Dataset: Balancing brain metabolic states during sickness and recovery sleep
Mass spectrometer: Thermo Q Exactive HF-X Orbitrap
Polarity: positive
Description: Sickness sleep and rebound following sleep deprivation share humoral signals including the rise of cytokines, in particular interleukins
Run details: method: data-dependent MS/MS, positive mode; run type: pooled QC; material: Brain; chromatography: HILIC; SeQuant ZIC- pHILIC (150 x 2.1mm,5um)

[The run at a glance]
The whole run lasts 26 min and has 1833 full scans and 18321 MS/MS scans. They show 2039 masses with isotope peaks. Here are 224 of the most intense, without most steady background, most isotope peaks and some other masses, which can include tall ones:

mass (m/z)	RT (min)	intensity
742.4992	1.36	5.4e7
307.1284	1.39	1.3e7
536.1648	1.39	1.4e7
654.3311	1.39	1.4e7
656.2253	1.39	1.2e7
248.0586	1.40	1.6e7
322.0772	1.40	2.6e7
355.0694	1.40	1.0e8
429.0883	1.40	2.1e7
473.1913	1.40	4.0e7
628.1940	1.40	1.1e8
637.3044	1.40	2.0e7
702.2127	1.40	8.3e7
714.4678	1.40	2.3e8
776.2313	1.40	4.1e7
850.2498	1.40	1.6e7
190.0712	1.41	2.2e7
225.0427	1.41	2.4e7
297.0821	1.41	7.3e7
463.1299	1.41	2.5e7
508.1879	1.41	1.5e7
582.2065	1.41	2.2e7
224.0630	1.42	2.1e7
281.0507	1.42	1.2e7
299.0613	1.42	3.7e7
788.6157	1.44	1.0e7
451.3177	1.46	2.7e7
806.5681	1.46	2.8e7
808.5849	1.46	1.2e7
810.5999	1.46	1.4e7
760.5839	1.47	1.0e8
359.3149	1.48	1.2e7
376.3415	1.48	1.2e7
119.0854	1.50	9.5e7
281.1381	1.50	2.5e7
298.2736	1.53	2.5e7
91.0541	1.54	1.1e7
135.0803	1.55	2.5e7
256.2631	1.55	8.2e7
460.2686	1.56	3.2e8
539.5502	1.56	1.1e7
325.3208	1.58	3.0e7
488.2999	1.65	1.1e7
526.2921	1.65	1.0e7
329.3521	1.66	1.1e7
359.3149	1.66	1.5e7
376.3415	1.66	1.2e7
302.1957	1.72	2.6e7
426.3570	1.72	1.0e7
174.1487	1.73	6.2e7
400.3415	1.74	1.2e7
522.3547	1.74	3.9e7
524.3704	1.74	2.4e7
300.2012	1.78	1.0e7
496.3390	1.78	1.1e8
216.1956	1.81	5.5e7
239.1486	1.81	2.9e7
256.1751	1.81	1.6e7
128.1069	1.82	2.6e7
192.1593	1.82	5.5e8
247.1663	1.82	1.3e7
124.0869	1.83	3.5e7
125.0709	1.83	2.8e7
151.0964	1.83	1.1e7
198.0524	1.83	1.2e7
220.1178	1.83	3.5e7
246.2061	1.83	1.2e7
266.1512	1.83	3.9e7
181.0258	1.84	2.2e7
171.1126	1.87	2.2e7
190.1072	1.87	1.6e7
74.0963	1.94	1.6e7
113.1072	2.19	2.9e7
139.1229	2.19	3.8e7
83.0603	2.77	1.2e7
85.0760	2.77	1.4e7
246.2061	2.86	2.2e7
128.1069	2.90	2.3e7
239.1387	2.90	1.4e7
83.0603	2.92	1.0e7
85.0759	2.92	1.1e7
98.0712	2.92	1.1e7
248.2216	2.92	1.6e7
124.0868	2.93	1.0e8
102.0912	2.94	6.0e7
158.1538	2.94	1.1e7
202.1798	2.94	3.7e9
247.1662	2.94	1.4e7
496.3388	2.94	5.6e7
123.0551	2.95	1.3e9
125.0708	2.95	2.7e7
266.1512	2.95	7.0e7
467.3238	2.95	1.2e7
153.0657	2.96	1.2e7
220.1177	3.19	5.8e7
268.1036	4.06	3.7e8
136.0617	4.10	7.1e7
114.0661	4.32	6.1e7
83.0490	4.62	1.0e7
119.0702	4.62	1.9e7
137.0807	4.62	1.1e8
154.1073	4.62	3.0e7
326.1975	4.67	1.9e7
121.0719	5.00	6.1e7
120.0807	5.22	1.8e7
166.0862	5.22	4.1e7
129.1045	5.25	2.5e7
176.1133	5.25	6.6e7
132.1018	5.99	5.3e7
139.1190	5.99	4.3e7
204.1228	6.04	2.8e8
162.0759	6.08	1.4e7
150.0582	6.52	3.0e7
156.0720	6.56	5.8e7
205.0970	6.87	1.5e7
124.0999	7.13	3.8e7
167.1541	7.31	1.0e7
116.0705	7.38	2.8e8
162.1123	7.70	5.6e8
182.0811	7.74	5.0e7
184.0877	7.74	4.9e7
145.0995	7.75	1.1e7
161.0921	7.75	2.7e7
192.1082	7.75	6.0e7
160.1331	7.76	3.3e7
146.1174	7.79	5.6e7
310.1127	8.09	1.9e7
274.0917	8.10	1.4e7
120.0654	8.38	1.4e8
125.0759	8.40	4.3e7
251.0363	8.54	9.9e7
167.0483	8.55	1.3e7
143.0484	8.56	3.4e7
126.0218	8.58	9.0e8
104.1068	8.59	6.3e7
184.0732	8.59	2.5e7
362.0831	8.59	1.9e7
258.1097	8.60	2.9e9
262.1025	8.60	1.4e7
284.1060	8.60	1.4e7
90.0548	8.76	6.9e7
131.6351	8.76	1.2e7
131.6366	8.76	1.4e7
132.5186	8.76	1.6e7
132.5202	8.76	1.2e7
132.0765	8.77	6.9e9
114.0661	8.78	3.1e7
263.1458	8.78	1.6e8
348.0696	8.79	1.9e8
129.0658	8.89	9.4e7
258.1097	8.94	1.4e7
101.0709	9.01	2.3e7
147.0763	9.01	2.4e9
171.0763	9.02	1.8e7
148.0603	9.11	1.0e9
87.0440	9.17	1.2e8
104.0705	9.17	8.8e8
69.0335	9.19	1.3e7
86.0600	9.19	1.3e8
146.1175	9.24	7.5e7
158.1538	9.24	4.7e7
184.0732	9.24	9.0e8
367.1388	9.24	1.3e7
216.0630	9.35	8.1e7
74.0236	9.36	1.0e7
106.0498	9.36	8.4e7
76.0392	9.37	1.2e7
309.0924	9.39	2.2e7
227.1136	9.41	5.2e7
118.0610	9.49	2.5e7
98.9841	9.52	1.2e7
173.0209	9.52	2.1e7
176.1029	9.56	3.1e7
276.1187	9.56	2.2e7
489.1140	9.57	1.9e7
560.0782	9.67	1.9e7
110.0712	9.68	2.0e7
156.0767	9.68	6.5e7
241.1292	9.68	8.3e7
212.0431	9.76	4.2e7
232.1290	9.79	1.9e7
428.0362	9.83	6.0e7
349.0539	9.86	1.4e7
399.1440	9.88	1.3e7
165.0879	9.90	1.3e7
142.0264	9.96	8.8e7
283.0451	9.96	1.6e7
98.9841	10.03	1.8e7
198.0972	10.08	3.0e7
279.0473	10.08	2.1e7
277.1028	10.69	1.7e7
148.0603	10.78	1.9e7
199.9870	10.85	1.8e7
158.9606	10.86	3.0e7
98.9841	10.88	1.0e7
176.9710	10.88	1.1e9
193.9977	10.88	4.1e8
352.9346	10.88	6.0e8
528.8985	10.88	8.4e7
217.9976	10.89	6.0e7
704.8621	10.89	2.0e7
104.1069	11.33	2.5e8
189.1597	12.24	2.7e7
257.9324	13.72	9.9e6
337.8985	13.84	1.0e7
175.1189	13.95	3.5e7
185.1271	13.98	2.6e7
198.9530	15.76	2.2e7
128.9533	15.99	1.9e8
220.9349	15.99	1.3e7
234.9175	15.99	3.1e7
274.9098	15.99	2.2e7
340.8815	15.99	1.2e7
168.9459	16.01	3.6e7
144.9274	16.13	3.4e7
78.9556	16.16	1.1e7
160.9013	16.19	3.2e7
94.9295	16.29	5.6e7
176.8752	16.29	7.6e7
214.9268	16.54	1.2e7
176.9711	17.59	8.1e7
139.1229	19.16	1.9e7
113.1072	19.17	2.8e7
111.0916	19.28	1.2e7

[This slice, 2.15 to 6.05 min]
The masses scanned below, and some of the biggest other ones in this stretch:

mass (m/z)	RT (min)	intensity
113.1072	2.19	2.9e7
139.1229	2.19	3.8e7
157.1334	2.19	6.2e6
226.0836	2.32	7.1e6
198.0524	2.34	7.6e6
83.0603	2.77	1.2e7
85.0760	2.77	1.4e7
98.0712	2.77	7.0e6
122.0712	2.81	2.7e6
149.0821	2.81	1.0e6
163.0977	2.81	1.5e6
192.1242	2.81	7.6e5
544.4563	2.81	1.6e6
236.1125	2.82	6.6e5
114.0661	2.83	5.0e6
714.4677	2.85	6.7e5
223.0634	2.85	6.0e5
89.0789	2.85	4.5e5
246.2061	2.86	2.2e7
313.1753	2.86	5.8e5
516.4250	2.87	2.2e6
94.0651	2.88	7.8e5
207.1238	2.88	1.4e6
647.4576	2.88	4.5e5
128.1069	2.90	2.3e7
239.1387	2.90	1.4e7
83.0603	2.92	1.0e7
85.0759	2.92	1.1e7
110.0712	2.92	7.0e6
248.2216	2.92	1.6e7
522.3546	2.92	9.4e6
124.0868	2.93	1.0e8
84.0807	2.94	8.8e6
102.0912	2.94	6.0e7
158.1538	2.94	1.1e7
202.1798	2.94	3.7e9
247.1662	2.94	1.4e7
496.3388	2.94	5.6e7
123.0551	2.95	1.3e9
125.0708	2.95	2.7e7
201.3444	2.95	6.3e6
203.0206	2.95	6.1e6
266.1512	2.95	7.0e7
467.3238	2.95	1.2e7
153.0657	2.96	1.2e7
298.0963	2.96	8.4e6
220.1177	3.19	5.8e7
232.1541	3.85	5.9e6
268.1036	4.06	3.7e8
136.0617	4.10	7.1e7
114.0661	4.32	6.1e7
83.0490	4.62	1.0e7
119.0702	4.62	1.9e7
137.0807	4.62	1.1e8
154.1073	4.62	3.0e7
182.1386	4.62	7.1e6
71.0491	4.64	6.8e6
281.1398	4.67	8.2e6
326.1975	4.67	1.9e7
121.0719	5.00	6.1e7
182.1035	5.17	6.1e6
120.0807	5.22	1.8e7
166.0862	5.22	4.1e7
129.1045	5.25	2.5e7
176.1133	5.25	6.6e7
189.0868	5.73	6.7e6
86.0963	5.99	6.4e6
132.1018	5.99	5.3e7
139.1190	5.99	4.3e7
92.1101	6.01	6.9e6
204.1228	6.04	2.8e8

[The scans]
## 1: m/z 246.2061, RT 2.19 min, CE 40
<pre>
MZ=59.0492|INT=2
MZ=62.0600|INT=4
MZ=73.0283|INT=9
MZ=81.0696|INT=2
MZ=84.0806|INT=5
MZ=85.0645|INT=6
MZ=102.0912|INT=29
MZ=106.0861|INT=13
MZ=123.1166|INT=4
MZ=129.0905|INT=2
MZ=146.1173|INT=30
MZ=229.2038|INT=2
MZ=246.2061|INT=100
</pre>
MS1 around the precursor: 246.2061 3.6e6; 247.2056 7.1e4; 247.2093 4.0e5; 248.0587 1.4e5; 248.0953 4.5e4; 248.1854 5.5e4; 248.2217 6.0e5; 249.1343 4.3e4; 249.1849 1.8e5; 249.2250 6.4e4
Level 3: related to the [M+H]+ ion of 4-Hydroxy-1-(2-hydroxyethyl)-2,2,6,6-tetramethylpiperidine, CC1(C)CC(O)CC(C)(C)N1CCO, with +C2H4O (+44.0262 Da). That gives C13H27NO3 ([M+H]+). The formula is firmer than the structure.
Fragment ions: m/z 59.0492 C3H7O+ (C10H21NO2 lost); m/z 62.0600 C2H8NO+ (C11H20O2 lost); m/z 81.0696 C6H9+; m/z 84.0806 C5H10N+ (C8H18O3 lost); m/z 85.0645 C5H9O+ (C8H19NO2 lost); m/z 102.0912 C5H12NO+ (C8H16O2 lost); m/z 106.0861 C4H12NO2+ (C9H16O lost); m/z 123.1166 C9H15+; m/z 129.0905 C7H13O2+ (C6H15NO lost); m/z 146.1173 C7H16NO2+ (C6H12O lost); m/z 246.2061 precursor

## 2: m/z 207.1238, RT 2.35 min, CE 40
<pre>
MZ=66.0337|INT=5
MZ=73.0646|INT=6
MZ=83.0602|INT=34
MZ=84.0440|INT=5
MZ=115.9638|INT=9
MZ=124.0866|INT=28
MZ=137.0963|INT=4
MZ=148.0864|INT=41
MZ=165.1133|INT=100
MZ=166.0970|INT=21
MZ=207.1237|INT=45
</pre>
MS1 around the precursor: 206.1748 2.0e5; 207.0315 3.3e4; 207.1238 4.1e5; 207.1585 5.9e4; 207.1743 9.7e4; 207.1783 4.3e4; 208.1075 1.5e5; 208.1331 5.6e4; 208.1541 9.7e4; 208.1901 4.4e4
Ion formula C10H15N4O+; adduct and structure open. Estimated probability 0.95.
Fragment ions: m/z 66.0337 C4H4N+ (C6H11N3O lost); m/z 73.0646 C4H9O+ (C6H6N4 lost); m/z 83.0602 C4H7N2+ (C6H8N2O lost); m/z 84.0440 C4H6NO+ (C6H9N3 lost); m/z 124.0866 C6H10N3+ (C4H5NO lost); m/z 148.0864 C8H10N3+ (C2H5NO lost); m/z 165.1133 C8H13N4+ (C2H2O lost); m/z 166.0970 C8H12N3O+ (C2H3N lost); m/z 207.1237 precursor

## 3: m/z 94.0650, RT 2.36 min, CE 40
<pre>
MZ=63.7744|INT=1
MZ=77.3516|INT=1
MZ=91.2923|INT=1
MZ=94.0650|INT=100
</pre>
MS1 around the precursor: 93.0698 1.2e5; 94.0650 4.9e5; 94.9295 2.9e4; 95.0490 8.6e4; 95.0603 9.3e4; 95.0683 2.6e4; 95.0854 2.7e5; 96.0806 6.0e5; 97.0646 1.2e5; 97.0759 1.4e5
Tentative composition C6H8N+. This ion alone may not settle the call.

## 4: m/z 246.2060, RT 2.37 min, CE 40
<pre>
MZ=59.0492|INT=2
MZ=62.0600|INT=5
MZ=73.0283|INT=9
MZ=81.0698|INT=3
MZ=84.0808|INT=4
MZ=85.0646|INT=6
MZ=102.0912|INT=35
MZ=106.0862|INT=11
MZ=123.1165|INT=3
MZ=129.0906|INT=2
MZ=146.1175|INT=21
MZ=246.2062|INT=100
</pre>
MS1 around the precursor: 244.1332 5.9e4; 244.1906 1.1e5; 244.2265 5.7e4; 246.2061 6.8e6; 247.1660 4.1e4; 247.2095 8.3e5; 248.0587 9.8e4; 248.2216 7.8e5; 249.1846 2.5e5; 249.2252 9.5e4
C13H28NO3+; most likely C13H27NO3 as [M+H]+. No structure assigned. Estimated probability 0.97.
Fragment ions: m/z 59.0492 C3H7O+ (C10H21NO2 lost); m/z 62.0600 C2H8NO+ (C11H20O2 lost); m/z 73.0283 C3H5O2+ (C10H23NO lost); m/z 81.0698 C6H9+; m/z 84.0808 C5H10N+ (C8H18O3 lost); m/z 85.0646 C5H9O+ (C8H19NO2 lost); m/z 102.0912 C5H12NO+ (C8H16O2 lost); m/z 106.0862 C4H12NO2+ (C9H16O lost); m/z 123.1165 C9H15+; m/z 129.0906 C7H13O2+ (C6H15NO lost); m/z 146.1175 C7H16NO2+ (C6H12O lost); m/z 246.2062 precursor
Structure candidates for C13H27NO3 [M+H]+, most likely first: CC1(C)CC(O)CC(C)(C)N1CCOCCO (in silico): 0.18; CC1(C)CC(OCCO)CC(C)(C)N1CCO: 0.05; CC(C)(O)CON1C(C)(C)CC(O)CC1(C)C: 0.03; other: 0.74

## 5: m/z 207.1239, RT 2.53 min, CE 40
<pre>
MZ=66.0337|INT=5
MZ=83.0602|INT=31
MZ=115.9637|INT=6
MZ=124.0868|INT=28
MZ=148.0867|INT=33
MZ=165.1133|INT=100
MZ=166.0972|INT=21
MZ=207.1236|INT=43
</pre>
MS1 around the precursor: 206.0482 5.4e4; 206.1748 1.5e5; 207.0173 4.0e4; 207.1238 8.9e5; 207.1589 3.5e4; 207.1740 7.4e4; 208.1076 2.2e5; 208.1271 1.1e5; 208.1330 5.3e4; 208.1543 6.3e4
Ion formula C10H15N4O+; adduct and structure open. Estimated probability 0.95.
Fragment ions: m/z 66.0337 C4H4N+ (C6H11N3O lost); m/z 83.0602 C4H7N2+ (C6H8N2O lost); m/z 124.0868 C6H10N3+ (C4H5NO lost); m/z 148.0867 C8H10N3+ (C2H5NO lost); m/z 165.1133 C8H13N4+ (C2H2O lost); m/z 166.0972 C8H12N3O+ (C2H3N lost); m/z 207.1236 precursor

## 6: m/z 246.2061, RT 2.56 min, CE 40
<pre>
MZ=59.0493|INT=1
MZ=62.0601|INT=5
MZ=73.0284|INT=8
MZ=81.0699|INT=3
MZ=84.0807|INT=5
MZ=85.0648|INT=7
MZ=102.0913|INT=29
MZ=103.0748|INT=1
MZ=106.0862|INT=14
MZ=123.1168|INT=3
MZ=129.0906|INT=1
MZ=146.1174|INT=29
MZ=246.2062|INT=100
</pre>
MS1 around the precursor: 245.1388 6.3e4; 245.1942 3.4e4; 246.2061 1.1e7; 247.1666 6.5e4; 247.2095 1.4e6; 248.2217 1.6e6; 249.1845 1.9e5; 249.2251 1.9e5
C13H28NO3+; most likely C13H27NO3 as [M+H]+. No structure assigned. Estimated probability 0.97.
Fragment ions: m/z 59.0493 C3H7O+ (C10H21NO2 lost); m/z 62.0601 C2H8NO+ (C11H20O2 lost); m/z 73.0284 C3H5O2+ (C10H23NO lost); m/z 81.0699 C6H9+; m/z 84.0807 C5H10N+ (C8H18O3 lost); m/z 85.0648 C5H9O+ (C8H19NO2 lost); m/z 102.0913 C5H12NO+ (C8H16O2 lost); m/z 103.0748 C5H11O2+ (C8H17NO lost); m/z 106.0862 C4H12NO2+ (C9H16O lost); m/z 123.1168 C9H15+; m/z 129.0906 C7H13O2+ (C6H15NO lost); m/z 146.1174 C7H16NO2+ (C6H12O lost); m/z 246.2062 precursor
Structure candidates for C13H27NO3 [M+H]+, most likely first: CC1(C)CC(O)CC(C)(C)N1CCOCCO (in silico): 0.18; CC1(C)CC(OCCO)CC(C)(C)N1CCO: 0.05; CC(C)(O)CON1C(C)(C)CC(O)CC1(C)C: 0.03; other: 0.74

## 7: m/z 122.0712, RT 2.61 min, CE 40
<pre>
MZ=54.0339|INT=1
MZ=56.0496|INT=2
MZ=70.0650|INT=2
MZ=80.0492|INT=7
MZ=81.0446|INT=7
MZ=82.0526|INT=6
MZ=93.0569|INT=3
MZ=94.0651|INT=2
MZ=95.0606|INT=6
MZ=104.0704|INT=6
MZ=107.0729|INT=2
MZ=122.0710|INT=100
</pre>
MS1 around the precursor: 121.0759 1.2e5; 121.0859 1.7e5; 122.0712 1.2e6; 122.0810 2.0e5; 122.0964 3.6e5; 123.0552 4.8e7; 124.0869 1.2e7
Ion formula C6H8N3+; adduct and structure open. Estimated probability 1.00.
Fragment ions: m/z 54.0339 C3H4N+ (C3H4N2 lost); m/z 56.0496 C3H6N+ (C3H2N2 lost); m/z 80.0492 C5H6N+ (CH2N2 lost); m/z 81.0446 C4H5N2+ (C2H3N lost); m/z 95.0606 C5H7N2+ (HCN lost); m/z 122.0710 precursor

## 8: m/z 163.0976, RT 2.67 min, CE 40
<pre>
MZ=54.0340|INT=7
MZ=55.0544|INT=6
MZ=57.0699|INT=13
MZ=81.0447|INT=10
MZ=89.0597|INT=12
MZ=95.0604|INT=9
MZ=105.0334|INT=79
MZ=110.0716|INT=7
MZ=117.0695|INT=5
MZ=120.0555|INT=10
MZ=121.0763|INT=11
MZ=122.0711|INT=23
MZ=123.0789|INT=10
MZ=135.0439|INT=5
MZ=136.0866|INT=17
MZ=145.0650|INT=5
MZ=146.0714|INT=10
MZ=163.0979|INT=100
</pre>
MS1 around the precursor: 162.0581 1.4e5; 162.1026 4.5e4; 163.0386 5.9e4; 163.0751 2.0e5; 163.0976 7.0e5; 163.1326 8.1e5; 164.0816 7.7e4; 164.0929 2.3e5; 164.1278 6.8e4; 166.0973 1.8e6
C8H11N4+; most likely C8H10N4 as [M+H]+. No structure assigned. Estimated probability 0.81. The spectrum may be mixed.
Fragment ions: m/z 54.0340 C3H4N+ (C5H7N3 lost); m/z 55.0544 C4H7+ (C4H4N4 lost); m/z 57.0699 C4H9+ (C4H2N4 lost); m/z 81.0447 C4H5N2+ (C4H6N2 lost); m/z 95.0604 C5H7N2+ (C3H4N2 lost); m/z 110.0716 C5H8N3+ (C3H3N lost); m/z 120.0555 C6H6N3+ (C2H5N lost); m/z 121.0763 C7H9N2+ (CH2N2 lost); m/z 122.0711 C6H8N3+ (C2H3N lost); m/z 123.0789 C6H9N3+•; m/z 136.0866 C7H10N3+ (HCN lost); m/z 146.0714 C8H8N3+ (NH3 lost); m/z 163.0979 precursor
Structure candidates for C8H10N4 [M+H]+, most likely first: 3-[2-cyanoethyl(cyanomethyl)amino]propanenitrile, N#CCCN(CC#N)CCC#N: 0.16; 3-[2-(2-cyanoethylimino)ethylideneamino]propanenitrile, N#CCCN=CC=NCCC#N: 0.06; N#CCCNC(C#N)CCC#N (in silico): 0.03; other: 0.75

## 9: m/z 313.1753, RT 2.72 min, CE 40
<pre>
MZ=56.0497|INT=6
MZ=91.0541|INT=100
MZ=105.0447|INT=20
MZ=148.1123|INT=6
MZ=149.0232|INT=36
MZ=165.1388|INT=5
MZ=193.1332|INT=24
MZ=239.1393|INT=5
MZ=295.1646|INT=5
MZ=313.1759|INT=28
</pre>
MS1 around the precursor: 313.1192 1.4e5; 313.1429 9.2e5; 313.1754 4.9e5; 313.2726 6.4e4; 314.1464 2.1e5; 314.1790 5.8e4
Ranked ion formulas (unconfirmed): C15H25N2O5+ 0.96. If right, neutral C15H24N2O5, [M+H]+. If C15H25N2O5+: fragments: 295.1646 C15H23N2O4+, 239.1393 C12H19N2O3+, 193.1332 C11H17N2O+, 165.1388 C10H17N2+, 149.0232 C8H5O3+, 148.1123 C10H14N+, 105.0447 C6H5N2+, 91.0541 C7H7+, 56.0497 C3H6N+. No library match. The spectrum may be mixed.

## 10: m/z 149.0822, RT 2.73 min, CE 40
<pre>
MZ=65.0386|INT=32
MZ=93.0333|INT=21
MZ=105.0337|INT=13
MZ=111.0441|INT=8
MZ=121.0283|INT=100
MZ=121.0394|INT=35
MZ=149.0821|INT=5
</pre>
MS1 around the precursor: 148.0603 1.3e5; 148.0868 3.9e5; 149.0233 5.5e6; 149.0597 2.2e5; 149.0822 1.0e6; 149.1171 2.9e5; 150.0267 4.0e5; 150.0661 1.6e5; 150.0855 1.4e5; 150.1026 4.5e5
Tentative composition C7H9N4+. Possibly formed in the source. The spectrum may be mixed.

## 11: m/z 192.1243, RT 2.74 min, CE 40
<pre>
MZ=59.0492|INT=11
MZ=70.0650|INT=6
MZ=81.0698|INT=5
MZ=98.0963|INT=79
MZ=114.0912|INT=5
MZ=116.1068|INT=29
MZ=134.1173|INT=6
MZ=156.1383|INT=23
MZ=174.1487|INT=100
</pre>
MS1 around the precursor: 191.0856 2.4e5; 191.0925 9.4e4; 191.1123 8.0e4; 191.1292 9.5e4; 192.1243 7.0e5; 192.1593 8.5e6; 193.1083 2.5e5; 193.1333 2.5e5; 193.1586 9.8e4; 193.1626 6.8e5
Ion formula C9H14N5+; adduct and structure open. This ion alone may not settle the call. The spectrum may be mixed.

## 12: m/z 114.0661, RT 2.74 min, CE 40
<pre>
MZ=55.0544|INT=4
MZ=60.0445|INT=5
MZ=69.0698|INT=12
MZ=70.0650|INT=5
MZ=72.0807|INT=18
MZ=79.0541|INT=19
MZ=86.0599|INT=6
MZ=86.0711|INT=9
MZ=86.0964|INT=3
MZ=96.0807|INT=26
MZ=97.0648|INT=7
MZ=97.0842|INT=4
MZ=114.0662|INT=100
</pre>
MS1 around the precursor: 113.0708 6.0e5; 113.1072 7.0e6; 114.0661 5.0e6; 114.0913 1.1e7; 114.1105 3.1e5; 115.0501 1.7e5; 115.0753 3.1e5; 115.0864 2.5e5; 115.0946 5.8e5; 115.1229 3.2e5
Ion formula C4H8N3O+; adduct and structure open. A better scan would help confirm this. The spectrum may be mixed.

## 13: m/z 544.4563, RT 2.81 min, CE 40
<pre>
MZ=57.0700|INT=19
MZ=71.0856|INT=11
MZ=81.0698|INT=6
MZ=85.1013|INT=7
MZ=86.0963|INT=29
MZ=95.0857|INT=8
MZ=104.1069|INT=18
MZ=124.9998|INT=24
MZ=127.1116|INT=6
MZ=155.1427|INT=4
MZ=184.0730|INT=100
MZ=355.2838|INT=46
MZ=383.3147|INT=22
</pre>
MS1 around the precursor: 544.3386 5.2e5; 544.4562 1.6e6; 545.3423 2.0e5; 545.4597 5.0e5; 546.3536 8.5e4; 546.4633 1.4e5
By mass alone: 127.1116 C8H15O+, 104.1069 C5H14NO+, 95.0857 C7H11+, 86.0963 C5H12N+, 85.1013 C6H13+, 81.0698 C6H9+, 71.0856 C5H11+, 57.0700 C4H9+. Possible markers: 104.1069 (choline). Formula: undetermined. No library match.

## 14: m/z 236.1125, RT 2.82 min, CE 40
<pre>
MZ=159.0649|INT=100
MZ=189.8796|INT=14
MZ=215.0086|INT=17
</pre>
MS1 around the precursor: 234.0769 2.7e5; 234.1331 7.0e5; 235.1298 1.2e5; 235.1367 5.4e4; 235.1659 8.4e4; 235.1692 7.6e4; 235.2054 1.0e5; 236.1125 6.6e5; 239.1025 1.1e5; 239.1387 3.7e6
Tentatively triacetin, CC(=O)OCC(COC(C)=O)OC(C)=O or a related isomer (C9H14O6, [M+NH4]+). Estimated probability 0.52.
Fragment ions: m/z 159.0649 C7H11O4+ (C2H7NO2 lost)
Structure candidates for C9H14O6 [M+NH4]+, most likely first: triacetin, CC(=O)OCC(COC(C)=O)OC(C)=O: 0.41; other: 0.59

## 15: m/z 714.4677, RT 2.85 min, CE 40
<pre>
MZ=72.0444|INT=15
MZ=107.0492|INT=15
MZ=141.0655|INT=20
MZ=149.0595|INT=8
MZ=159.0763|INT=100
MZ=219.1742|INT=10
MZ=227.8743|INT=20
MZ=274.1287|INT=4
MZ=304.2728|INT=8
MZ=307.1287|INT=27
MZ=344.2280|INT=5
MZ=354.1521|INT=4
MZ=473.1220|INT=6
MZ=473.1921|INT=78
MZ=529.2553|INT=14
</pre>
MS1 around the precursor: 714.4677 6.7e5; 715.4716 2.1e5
[M+NH4]+ of C40H60N2O8, probably Antioxidant 697, CC(C)(C)c1cc(CCC(=O)OCCNC(=O)C(=O)NCCOC(=O)CCc2cc(C(C)(C)C)c(O)c(C(C)(C)C)c2)cc(C(C)(C)C)c1O. Estimated probability 0.86. Class: Carboxylic acids and derivatives.
Fragment ions: m/z 72.0444 C3H6NO+; m/z 107.0492 C7H7O+ hydroxybenzyl; m/z 141.0655 C6H9N2O2+; m/z 149.0595 C9H9O2+; m/z 159.0763 C6H11N2O3+; m/z 219.1742 C15H23O+ (*Cc1cc(C(C)(C)C)c(O)c(C(C)(C)C)c1); m/z 274.1287 C12H20NO6+; m/z 307.1287 C15H19N2O5+; m/z 473.1921 C24H29N2O8+; m/z 529.2553 C28H37N2O8+ (C12H27N lost)
Structure candidates for C40H60N2O8 [M+NH4]+, most likely first: Antioxidant 697, CC(C)(C)c1cc(CCC(=O)OCCNC(=O)C(=O)NCCOC(=O)CCc2cc(C(C)(C)C)c(O)c(C(C)(C)C)c2)cc(C(C)(C)C)c1O: 0.86; other: 0.14

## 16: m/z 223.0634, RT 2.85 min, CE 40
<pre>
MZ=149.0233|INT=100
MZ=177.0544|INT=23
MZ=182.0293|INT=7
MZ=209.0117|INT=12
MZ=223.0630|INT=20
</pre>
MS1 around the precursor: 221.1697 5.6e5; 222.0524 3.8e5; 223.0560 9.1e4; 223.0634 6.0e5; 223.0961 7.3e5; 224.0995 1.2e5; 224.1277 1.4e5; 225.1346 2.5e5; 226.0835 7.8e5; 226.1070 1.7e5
Reads as calcium adduct ion (CaC10H15O3+). Estimated probability 0.57. The spectrum may be mixed.

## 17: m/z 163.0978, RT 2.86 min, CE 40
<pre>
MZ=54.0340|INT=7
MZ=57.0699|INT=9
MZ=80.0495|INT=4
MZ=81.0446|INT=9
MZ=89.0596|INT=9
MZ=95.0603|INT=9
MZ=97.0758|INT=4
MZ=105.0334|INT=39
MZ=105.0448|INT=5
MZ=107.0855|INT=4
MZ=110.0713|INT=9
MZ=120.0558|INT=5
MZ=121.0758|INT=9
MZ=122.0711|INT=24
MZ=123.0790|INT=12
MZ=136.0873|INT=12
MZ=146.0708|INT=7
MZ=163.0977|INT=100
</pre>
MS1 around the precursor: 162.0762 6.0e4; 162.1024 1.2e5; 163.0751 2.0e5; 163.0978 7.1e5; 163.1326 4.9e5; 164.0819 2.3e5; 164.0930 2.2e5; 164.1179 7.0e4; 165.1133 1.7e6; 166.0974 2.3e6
Ion formula C8H11N4+; adduct and structure open. Estimated probability 1.00.
Fragment ions: m/z 54.0340 C3H4N+ (C5H7N3 lost); m/z 57.0699 C4H9+ (C4H2N4 lost); m/z 80.0495 C5H6N+ (C3H5N3 lost); m/z 81.0446 C4H5N2+ (C4H6N2 lost); m/z 95.0603 C5H7N2+ (C3H4N2 lost); m/z 97.0758 C5H9N2+ (C3H2N2 lost); m/z 105.0448 C6H5N2+ (C2H6N2 lost); m/z 110.0713 C5H8N3+ (C3H3N lost); m/z 120.0558 C6H6N3+ (C2H5N lost); m/z 121.0758 C7H9N2+ (CH2N2 lost); m/z 122.0711 C6H8N3+ (C2H3N lost); m/z 123.0790 C6H9N3+•; m/z 136.0873 C7H10N3+ (HCN lost); m/z 146.0708 C8H8N3+ (NH3 lost); m/z 163.0977 precursor

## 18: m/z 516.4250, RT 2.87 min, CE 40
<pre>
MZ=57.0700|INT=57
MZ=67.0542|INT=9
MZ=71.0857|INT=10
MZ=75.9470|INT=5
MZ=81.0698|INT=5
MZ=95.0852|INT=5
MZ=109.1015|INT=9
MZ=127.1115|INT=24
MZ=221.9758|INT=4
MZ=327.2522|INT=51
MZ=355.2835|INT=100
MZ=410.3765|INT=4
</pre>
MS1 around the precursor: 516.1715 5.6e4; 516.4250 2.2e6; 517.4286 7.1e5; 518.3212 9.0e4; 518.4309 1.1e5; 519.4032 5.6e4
C29H58NO6+; most likely C29H54O6 as [M+NH4]+. No structure assigned. Estimated probability 0.97. Class: Glycerolipids.
Fragment ions: m/z 57.0700 C4H9+; m/z 67.0542 C5H7+; m/z 71.0857 C5H11+; m/z 81.0698 C6H9+; m/z 95.0852 C7H11+; m/z 109.1015 C8H13+; m/z 127.1115 C8H15O+; m/z 327.2522 C19H35O4+ (C10H23NO2 lost); m/z 355.2835 C21H39O4+ (C8H19NO2 lost)

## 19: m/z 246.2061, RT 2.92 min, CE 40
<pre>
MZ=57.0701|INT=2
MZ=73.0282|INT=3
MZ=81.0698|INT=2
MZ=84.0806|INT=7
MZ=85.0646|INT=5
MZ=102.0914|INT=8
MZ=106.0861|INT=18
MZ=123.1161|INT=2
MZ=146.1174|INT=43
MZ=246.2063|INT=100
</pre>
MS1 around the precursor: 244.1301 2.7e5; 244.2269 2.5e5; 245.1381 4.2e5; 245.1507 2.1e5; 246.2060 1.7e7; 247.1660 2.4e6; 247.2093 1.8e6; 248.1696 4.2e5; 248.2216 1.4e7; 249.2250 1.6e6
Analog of 4-Hydroxy-1-(2-hydroxyethyl)-2,2,6,6-tetramethylpiperidine (CC1(C)CC(O)CC(C)(C)N1CCO); mass difference +44.0262, +C2H4O. Ion C13H28NO3+, neutral C13H27NO3. Treat the relationship as a lead only.
Fragment ions: m/z 57.0701 C4H9+ (C9H19NO3 lost); m/z 81.0698 C6H9+; m/z 84.0806 C5H10N+ (C8H18O3 lost); m/z 85.0646 C5H9O+ (C8H19NO2 lost); m/z 102.0914 C5H12NO+ (C8H16O2 lost); m/z 106.0861 C4H12NO2+ (C9H16O lost); m/z 123.1161 C9H15+; m/z 146.1174 C7H16NO2+ (C6H12O lost); m/z 246.2063 precursor

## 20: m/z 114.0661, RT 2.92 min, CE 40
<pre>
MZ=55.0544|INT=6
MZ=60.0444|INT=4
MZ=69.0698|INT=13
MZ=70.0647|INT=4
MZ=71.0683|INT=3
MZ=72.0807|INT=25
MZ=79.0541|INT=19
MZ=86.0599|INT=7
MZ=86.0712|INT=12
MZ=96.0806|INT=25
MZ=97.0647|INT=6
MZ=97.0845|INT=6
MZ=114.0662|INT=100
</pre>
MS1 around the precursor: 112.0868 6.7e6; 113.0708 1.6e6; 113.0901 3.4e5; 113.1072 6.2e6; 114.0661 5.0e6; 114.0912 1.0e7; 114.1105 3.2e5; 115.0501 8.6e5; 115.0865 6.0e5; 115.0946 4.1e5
C4H8N3O+; most likely C4H7N3O as [M+H]+. No structure assigned. The spectrum may be mixed.

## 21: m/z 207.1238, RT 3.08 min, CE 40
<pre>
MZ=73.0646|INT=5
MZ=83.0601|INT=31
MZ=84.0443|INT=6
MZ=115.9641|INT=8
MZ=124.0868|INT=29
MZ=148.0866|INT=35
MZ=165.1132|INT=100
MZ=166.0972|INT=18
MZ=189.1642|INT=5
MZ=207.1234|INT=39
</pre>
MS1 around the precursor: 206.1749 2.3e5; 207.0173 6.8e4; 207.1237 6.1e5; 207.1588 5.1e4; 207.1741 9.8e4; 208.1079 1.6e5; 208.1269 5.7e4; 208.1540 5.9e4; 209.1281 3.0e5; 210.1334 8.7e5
Ion formula C10H15N4O+; adduct and structure open. Estimated probability 0.95.
Fragment ions: m/z 73.0646 C4H9O+ (C6H6N4 lost); m/z 83.0601 C4H7N2+ (C6H8N2O lost); m/z 84.0443 C4H6NO+ (C6H9N3 lost); m/z 124.0868 C6H10N3+ (C4H5NO lost); m/z 148.0866 C8H10N3+ (C2H5NO lost); m/z 165.1132 C8H13N4+ (C2H2O lost); m/z 166.0972 C8H12N3O+ (C2H3N lost); m/z 207.1234 precursor

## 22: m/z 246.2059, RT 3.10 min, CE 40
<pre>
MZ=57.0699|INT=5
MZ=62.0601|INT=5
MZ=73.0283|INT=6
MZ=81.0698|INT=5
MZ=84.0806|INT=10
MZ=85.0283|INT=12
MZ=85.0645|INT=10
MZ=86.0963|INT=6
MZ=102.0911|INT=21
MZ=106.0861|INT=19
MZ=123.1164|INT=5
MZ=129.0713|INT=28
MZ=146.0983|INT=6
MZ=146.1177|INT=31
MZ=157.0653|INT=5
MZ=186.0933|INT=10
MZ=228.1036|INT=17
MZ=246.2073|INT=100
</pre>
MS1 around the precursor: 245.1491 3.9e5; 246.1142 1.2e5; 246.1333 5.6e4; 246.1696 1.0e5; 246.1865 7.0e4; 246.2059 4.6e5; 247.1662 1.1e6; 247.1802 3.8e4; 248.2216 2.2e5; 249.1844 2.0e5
Ion formula C13H28NO3+; adduct and structure open. Estimated probability 0.98.
Fragment ions: m/z 57.0699 C4H9+ (C9H19NO3 lost); m/z 62.0601 C2H8NO+ (C11H20O2 lost); m/z 73.0283 C3H5O2+ (C10H23NO lost); m/z 81.0698 C6H9+; m/z 84.0806 C5H10N+ (C8H18O3 lost); m/z 85.0283 C4H5O2+; m/z 85.0645 C5H9O+ (C8H19NO2 lost); m/z 86.0963 C5H12N+ (C8H16O3 lost); m/z 102.0911 C5H12NO+ (C8H16O2 lost); m/z 106.0861 C4H12NO2+ (C9H16O lost); m/z 123.1164 C9H15+; m/z 146.1177 C7H16NO2+ (C6H12O lost); m/z 246.2073 precursor
Structure candidates, most likely first: CC1(C)CC(O)CC(C)(C)N1CCOCCO as [M+H]+ (in silico): 0.13; CC1(C)CC(O)CC(C)(C)[N+]1(CCO)CCO as [M]+: 0.04; CC1(C)CC(OCCO)CC(C)(C)N1CCO as [M+H]+: 0.03; other: 0.80

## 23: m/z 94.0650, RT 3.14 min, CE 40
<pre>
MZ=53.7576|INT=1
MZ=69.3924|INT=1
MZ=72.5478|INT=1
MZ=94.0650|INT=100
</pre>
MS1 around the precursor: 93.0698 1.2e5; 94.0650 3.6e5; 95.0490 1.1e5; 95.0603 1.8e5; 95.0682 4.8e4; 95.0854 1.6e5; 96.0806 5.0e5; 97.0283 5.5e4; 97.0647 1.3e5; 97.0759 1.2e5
Tentative composition C6H8N+. This ion alone may not settle the call.

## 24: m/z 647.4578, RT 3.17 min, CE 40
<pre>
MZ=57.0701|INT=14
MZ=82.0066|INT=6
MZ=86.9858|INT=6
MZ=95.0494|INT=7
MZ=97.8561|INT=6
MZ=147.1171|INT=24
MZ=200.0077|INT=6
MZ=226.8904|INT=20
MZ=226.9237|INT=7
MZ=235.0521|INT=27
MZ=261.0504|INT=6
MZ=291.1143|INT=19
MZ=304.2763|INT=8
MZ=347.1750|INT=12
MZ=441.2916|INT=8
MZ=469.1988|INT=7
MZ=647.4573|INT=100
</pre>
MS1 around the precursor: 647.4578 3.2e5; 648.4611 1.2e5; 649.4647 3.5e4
C42H64O3P+; most likely C42H63O3P as [M+H]+. No structure assigned. Estimated probability 0.91. Class: Benzene and substituted derivatives.
Fragment ions: m/z 57.0701 C4H9+; m/z 147.1171 C11H15+; m/z 235.0521 C12H12O3P+; m/z 291.1143 C16H20O3P+; m/z 647.4573 precursor
Structure candidates for C42H63O3P [M+H]+, most likely first: Irgafos 168, CC(C)(C)c1ccc(OP(Oc2ccc(C(C)(C)C)cc2C(C)(C)C)Oc2ccc(C(C)(C)C)cc2C(C)(C)C)c(C(C)(C)C)c1: 0.29; tris(3,5-ditert-butylphenyl) phosphite, CC(C)(C)c1cc(OP(Oc2cc(C(C)(C)C)cc(C(C)(C)C)c2)Oc2cc(C(C)(C)C)cc(C(C)(C)C)c2)cc(C(C)(C)C)c1: 0.14; tris(2,3-ditert-butylphenyl) phosphite, CC(C)(C)c1cccc(OP(Oc2cccc(C(C)(C)C)c2C(C)(C)C)Oc2cccc(C(C)(C)C)c2C(C)(C)C)c1C(C)(C)C: 0.06; tris(2,5-ditert-butylphenyl) phosphite, CC(C)(C)c1ccc(C(C)(C)C)c(OP(Oc2cc(C(C)(C)C)ccc2C(C)(C)C)Oc2cc(C(C)(C)C)ccc2C(C)(C)C)c1: 0.05; tris(2,6-ditert-butylphenyl) phosphite, CC(C)(C)c1cccc(C(C)(C)C)c1OP(Oc1c(C(C)(C)C)cccc1C(C)(C)C)Oc1c(C(C)(C)C)cccc1C(C)(C)C: 0.04; other: 0.42

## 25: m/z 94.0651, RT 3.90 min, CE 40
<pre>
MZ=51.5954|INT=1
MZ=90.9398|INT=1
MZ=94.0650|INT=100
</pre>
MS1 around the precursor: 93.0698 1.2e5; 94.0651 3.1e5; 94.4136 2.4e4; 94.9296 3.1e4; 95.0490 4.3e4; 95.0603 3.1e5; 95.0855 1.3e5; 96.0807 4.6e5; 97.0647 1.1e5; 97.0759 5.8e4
Tentative composition C6H8N+. This ion alone may not settle the call.

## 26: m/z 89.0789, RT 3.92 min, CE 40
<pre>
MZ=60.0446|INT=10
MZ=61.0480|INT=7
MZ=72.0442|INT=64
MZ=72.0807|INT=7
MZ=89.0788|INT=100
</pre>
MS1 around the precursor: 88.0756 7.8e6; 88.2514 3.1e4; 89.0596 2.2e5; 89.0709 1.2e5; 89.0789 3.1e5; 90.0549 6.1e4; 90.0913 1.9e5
C4H10NO+; most likely C4H9NO as [M+H]+. No structure assigned. What was isolated is the M+1 isotope of that ion. Estimated probability 0.93. The spectrum may be mixed.

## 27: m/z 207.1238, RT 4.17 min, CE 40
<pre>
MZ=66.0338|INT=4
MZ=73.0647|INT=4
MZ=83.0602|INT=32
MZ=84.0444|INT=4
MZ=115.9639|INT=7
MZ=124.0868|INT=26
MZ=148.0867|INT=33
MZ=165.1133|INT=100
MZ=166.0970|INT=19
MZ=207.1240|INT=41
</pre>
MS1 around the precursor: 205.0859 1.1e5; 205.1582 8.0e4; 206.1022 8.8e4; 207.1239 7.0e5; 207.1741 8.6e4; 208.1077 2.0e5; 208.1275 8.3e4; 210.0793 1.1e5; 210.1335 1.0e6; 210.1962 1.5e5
Ion formula C10H15N4O+; adduct and structure open. Estimated probability 0.95.
Fragment ions: m/z 66.0338 C4H4N+ (C6H11N3O lost); m/z 73.0647 C4H9O+ (C6H6N4 lost); m/z 83.0602 C4H7N2+ (C6H8N2O lost); m/z 84.0444 C4H6NO+ (C6H9N3 lost); m/z 124.0868 C6H10N3+ (C4H5NO lost); m/z 148.0867 C8H10N3+ (C2H5NO lost); m/z 165.1133 C8H13N4+ (C2H2O lost); m/z 166.0970 C8H12N3O+ (C2H3N lost); m/z 207.1240 precursor

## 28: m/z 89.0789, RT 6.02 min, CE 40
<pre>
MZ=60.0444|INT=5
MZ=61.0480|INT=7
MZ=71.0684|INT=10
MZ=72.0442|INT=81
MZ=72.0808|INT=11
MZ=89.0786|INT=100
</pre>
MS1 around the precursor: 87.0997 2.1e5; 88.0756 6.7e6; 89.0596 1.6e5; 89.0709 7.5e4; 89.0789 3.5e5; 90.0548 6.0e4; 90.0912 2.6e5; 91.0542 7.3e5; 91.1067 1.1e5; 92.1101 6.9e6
Neutral losses: H2O to 71.0684. Formula: undetermined. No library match.

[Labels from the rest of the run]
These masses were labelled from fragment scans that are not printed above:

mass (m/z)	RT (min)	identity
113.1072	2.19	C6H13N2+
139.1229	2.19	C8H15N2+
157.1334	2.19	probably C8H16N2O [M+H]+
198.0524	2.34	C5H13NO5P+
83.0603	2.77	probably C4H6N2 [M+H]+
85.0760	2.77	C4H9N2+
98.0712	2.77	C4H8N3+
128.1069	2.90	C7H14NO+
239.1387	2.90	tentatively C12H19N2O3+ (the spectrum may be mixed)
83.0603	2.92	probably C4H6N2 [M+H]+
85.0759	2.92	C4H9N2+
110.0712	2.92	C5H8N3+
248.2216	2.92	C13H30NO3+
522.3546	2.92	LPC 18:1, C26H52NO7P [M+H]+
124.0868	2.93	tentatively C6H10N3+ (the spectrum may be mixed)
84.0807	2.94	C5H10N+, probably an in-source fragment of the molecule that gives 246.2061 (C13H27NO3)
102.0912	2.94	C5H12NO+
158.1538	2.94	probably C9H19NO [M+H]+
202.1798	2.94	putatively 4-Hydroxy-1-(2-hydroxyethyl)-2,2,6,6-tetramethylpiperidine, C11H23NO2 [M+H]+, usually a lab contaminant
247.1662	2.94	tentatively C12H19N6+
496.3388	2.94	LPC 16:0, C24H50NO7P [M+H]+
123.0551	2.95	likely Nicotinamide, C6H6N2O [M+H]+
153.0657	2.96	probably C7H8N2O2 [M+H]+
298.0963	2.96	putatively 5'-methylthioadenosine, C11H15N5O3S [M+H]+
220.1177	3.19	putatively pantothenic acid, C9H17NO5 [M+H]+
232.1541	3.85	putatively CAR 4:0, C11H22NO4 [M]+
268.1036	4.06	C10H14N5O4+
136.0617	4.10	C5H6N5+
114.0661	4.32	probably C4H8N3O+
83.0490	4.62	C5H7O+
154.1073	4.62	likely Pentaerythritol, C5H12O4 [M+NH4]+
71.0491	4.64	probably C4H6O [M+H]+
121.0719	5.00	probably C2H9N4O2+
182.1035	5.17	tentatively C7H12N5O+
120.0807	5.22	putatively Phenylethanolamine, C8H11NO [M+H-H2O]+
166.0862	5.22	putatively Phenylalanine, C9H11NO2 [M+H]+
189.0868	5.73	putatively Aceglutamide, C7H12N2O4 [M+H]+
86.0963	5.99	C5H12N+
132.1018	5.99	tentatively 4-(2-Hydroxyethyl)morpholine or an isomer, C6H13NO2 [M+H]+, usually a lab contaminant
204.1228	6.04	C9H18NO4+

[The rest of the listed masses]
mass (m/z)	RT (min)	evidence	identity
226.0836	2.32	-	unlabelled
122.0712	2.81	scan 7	C6H8N3+
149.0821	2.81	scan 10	tentatively C7H9N4+ (the spectrum may be mixed)
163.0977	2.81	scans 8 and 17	probably C8H10N4 [M+H]+ (the spectrum may be mixed)
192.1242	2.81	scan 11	probably C9H14N5+ (the spectrum may be mixed)
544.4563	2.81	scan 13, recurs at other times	unlabelled (perhaps background, or a peak's tail)
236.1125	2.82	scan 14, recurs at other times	tentatively triacetin or an isomer, C9H14O6 [M+NH4]+ (perhaps background, or a peak's tail)
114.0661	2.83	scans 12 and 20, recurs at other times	probably C4H7N3O [M+H]+ (the spectrum may be mixed) (perhaps background, or a peak's tail)
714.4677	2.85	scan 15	likely Antioxidant 697, C40H60N2O8 [M+NH4]+, usually a lab contaminant
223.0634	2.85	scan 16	probably a calcium adduct ion
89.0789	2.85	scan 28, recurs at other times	unlabelled (perhaps background, or a peak's tail)
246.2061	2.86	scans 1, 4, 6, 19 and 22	probably C13H27NO3 [M+H]+
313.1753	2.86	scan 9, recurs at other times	unlabelled (perhaps background, or a peak's tail)
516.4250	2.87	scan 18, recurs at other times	probably C29H54O6 [M+NH4]+ (perhaps background, or a peak's tail)
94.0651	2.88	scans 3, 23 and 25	tentatively C6H8N+
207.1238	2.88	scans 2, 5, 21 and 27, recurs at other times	C10H15N4O+ (perhaps background, or a peak's tail)
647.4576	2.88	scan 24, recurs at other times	probably C42H63O3P [M+H]+ (perhaps background, or a peak's tail)
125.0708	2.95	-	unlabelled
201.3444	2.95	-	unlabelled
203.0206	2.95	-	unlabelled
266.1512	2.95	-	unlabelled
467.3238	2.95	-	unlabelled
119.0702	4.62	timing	probably [M+H-H2O]+ of the molecule that gives 154.1073 (likely Pentaerythritol)
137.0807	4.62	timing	probably [M+H]+ of the molecule that gives 154.1073 (likely Pentaerythritol)
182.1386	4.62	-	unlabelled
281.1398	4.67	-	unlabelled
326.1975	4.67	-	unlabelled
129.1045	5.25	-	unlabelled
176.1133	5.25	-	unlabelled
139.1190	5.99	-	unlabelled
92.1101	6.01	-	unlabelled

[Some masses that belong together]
- At 2.86 min, 2 masses probably come from one molecule, C13H27NO3: 246.2061 [M+H]+ and 84.0807 fragment.
- At 4.62 min, 3 masses probably come from one molecule, likely Pentaerythritol (C5H12O4): 154.1073 [M+NH4]+, 137.0807 [M+H]+ and 119.0702 [M+H-H2O]+.